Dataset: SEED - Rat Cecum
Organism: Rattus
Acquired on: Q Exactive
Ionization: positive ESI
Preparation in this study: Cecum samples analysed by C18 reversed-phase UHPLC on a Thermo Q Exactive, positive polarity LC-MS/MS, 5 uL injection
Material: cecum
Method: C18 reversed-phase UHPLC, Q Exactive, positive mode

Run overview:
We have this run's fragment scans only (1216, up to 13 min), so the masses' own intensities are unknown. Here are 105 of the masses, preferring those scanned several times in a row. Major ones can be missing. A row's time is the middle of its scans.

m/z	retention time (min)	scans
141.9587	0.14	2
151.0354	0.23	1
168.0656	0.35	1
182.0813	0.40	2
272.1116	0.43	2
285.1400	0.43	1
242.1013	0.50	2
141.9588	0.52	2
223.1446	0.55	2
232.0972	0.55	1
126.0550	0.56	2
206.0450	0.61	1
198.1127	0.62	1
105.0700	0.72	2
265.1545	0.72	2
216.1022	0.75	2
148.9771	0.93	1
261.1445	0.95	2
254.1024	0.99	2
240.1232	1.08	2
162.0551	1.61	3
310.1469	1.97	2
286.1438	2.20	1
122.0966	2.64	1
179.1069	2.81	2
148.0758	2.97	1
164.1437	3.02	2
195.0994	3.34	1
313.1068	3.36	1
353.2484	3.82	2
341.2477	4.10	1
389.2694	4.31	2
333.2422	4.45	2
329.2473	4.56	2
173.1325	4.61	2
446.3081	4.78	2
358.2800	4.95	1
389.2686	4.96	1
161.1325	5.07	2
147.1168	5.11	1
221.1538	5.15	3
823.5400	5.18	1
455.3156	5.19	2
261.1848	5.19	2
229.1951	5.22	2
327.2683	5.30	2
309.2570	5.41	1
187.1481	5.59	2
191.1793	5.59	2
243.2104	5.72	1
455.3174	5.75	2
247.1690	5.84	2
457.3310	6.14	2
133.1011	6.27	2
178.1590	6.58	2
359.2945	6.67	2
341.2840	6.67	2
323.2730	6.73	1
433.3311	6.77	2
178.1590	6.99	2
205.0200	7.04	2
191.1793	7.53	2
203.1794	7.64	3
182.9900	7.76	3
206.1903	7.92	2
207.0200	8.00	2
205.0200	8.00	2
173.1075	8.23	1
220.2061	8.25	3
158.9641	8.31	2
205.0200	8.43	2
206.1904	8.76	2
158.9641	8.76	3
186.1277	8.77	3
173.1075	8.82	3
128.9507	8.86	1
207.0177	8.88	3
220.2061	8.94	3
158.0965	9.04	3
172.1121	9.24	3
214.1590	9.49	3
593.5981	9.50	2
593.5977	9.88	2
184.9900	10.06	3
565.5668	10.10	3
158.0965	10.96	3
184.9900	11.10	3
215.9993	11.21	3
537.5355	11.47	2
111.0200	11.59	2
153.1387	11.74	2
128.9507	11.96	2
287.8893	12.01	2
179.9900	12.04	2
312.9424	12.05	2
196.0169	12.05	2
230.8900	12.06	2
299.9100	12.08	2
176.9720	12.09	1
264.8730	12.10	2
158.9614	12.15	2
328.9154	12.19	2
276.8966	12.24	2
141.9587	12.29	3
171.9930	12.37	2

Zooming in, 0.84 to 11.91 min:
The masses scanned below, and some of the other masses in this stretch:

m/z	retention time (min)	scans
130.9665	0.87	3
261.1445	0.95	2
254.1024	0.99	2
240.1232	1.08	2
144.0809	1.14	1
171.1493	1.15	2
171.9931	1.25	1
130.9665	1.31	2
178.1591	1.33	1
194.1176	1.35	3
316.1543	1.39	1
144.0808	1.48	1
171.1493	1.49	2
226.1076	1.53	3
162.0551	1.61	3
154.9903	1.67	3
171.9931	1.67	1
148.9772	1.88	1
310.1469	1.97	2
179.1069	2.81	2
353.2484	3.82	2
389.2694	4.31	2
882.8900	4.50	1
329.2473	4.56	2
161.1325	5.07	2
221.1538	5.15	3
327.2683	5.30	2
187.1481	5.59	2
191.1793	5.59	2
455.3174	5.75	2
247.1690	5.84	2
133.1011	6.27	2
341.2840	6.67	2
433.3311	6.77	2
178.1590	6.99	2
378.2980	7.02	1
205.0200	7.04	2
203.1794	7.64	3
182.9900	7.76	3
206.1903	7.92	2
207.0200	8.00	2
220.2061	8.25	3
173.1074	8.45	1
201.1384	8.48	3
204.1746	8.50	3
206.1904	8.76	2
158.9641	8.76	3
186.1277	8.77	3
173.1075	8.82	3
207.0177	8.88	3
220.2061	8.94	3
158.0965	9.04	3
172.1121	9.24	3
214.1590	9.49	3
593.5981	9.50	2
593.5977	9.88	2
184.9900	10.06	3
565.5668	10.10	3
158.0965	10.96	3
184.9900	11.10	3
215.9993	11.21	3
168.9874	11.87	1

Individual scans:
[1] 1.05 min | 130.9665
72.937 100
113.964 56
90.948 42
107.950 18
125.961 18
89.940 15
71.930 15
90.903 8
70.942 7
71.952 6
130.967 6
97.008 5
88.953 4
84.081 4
Likely inorganic or metal-containing ion.

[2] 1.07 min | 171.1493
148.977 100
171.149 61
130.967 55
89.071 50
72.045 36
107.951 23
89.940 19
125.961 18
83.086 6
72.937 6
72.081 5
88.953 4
Best ion formula, uncertain: C9H19N2O+. Much of the strong signal is not assigned to this ion.

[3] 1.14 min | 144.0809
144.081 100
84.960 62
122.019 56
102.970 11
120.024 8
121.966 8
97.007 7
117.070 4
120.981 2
Likely inorganic or metal-containing ion. This scan alone may not settle the call.

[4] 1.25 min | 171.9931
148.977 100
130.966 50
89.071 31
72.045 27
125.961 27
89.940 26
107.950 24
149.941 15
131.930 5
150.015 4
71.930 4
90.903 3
Likely inorganic or metal-containing ion.

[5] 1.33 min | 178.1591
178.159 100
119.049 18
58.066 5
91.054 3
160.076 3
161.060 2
Best ion formula, uncertain: C12H20N+. This scan alone may not settle the call.

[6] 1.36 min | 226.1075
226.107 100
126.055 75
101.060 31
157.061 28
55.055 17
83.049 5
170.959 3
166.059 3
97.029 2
Best ion formula, uncertain: C11H16NO4+.
Chance of each structure for C11H15NO4 [M+H]+: 5-(3-hydroxy-2-methyl-4-oxo-1-pyridinyl)pentanoic acid, Cc1c(O)c(=O)ccn1CCCCC(=O)O 0.35; something else 0.65
Fragment ions: 55.055 C4H7+; 83.049 C5H7O+; 101.060 C5H9O2+; 126.055 C6H8NO2+; 226.107 C11H16NO4+ (precursor)

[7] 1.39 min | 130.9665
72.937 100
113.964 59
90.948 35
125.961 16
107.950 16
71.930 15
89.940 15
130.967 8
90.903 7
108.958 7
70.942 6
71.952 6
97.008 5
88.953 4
Likely inorganic or metal-containing ion.

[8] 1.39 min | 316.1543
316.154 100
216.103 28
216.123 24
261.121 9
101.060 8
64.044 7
Best ion formula, uncertain: C18H22NO4+.
Fragment ions: 101.060 C5H9O2+; 216.103 C13H14NO2+; 216.123 C10H18NO4+; 316.154 C18H22NO4+ (precursor)

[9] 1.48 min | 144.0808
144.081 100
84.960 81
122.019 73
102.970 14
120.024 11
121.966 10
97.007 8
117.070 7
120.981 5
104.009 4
Likely inorganic or metal-containing ion. This scan alone may not settle the call.

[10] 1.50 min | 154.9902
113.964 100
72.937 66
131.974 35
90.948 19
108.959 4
Likely inorganic or metal-containing ion.

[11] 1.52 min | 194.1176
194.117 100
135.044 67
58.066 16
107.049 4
Tentatively (4-carboxyphenyl)methyl-trimethylazanium, C[N+](C)(C)Cc1ccc(C(=O)O)cc1 (C11H16NO2, [M]+).
Chance of each structure for C11H16NO2 [M]+: (4-carboxyphenyl)methyl-trimethylazanium, C[N+](C)(C)Cc1ccc(C(=O)O)cc1 0.58; (3-carboxyphenyl)methyl-trimethylazanium, C[N+](C)(C)Cc1cccc(C(=O)O)c1 0.06; something else 0.36
Fragment ions: 58.066 C3H8N+; 107.049 C7H7O+ (loss of C4H9NO); 135.044 C8H7O2+ (loss of C3H9N); 194.117 C11H16NO2+ (precursor)

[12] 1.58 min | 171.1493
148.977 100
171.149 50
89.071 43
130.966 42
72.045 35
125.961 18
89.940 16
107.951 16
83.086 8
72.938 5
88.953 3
Best ion formula, uncertain: C9H19N2O+. Much of the strong signal is not assigned to this ion.

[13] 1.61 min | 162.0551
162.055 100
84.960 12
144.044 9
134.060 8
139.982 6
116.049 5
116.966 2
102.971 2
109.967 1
Best ion formula, uncertain: C9H8NO2+.
Chance of each structure for C9H7NO2 [M+H]+: quinoline-2,6-diol, Oc1ccc2nc(O)ccc2c1 0.06; Quinoline-4,8-diol, Oc1ccnc2c(O)cccc12 0.04; 2,8-Quinolinediol, O=c1ccc2cccc(O)c2[nH]1 0.04; 2,4-Quinolinediol, Oc1cc(O)c2ccccc2n1 0.04; something else 0.82
Fragment ions: 116.049 C8H6N+ (loss of CH2O2); 134.060 C8H8NO+ (loss of CO); 144.044 C9H6NO+ (loss of H2O); 162.055 C9H8NO2+ (precursor)

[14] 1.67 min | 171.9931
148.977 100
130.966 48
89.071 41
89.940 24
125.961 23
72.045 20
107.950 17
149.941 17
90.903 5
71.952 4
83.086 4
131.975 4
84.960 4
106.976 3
Likely inorganic or metal-containing ion.

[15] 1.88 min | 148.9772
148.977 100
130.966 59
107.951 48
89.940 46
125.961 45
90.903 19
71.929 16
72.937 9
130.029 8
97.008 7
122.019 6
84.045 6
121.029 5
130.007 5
Likely inorganic or metal-containing ion.

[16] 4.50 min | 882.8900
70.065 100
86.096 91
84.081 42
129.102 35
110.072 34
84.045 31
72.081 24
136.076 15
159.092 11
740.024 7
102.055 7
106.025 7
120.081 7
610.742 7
Fragments with one fitting formula: 159.092 C10H11N2+, 136.076 C8H10NO+, 129.102 C6H13N2O+, 120.081 C8H10N+, 110.072 C5H8N3+, 102.055 C4H8NO2+, 86.096 C5H12N+, 84.081 C5H10N+, 84.045 C4H6NO+, 72.081 C4H10N+, 70.065 C4H8N+. Commonly read as 136.076 (tyrosine immonium), 110.072 (histidine immonium), 86.096 (leucine or isoleucine immonium), though other structures fit.

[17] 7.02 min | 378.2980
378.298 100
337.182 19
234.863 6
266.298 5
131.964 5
Composition C21H41NNaO3+; not identified further. Another ion of the same compound would help confirm this.

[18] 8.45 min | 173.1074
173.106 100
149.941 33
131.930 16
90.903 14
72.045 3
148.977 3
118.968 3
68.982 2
Likely inorganic or metal-containing ion.

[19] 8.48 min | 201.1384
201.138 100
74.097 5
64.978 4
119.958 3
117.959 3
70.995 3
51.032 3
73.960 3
Best ion formula, uncertain: C13H17N2+. This scan alone may not settle the call.

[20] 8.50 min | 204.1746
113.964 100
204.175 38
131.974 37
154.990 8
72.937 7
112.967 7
Best ion formula, uncertain: C14H22N+. Another ion of the same compound would help confirm this. Much of the strong signal is not assigned to this ion.

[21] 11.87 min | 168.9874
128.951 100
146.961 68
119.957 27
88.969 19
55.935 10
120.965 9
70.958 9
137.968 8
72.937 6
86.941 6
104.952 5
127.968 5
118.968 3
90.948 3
Likely inorganic or metal-containing ion.

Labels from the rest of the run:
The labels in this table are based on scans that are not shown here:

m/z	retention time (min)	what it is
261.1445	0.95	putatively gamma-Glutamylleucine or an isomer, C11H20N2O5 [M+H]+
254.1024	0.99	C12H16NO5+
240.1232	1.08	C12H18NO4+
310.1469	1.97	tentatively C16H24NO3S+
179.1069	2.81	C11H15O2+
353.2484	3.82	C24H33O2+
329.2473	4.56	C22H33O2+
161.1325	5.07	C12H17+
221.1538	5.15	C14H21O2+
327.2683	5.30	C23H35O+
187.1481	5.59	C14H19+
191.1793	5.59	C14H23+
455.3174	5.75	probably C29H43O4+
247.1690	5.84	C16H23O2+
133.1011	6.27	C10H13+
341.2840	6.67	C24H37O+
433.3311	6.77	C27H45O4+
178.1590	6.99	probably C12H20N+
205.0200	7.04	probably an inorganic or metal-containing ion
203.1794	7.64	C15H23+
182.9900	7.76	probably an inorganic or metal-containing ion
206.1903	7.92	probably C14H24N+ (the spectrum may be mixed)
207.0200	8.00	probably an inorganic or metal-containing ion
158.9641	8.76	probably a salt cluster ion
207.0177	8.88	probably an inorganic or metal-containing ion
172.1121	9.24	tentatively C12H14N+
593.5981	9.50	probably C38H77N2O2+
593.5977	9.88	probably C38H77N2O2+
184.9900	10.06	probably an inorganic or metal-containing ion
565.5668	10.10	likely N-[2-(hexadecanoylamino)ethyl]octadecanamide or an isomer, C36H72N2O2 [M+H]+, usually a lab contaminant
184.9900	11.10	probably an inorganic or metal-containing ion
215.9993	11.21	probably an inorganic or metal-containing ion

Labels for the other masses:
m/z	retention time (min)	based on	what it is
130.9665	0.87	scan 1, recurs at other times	probably an inorganic or metal-containing ion (perhaps background, or a peak's tail)
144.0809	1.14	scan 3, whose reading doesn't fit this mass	unassigned
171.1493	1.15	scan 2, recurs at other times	tentatively C9H19N2O+ (the spectrum may be mixed) (perhaps background, or a peak's tail)
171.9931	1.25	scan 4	probably an inorganic or metal-containing ion
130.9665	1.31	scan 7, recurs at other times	probably an inorganic or metal-containing ion (perhaps background, or a peak's tail)
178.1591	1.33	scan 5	tentatively C12H20N+
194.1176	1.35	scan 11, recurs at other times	tentatively (4-carboxyphenyl)methyl-trimethylazanium, C11H16NO2 [M]+, usually a lab contaminant (perhaps background, or a peak's tail)
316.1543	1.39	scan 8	tentatively C18H22NO4+
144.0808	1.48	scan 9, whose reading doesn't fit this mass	unassigned
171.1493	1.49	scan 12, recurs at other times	tentatively C9H19N2O+ (the spectrum may be mixed) (perhaps background, or a peak's tail)
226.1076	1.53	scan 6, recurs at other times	tentatively C11H16NO4+ (perhaps background, or a peak's tail)
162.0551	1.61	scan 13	tentatively C9H8NO2+
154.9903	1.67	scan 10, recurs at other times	probably an inorganic or metal-containing ion (perhaps background, or a peak's tail)
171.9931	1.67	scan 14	probably an inorganic or metal-containing ion
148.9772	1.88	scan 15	probably an inorganic or metal-containing ion
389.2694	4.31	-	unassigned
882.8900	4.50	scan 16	unassigned
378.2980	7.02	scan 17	probably C21H41NNaO3+
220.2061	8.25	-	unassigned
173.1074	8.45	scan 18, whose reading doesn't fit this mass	unassigned
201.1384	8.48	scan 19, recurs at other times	tentatively C13H17N2+ (perhaps background, or a peak's tail)
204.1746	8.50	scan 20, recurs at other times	tentatively C14H22N+ (the spectrum may be mixed) (perhaps background, or a peak's tail)
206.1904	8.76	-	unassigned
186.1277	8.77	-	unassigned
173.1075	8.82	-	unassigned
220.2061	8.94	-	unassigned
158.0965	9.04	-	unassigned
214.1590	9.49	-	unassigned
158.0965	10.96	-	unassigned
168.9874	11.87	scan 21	probably an inorganic or metal-containing ion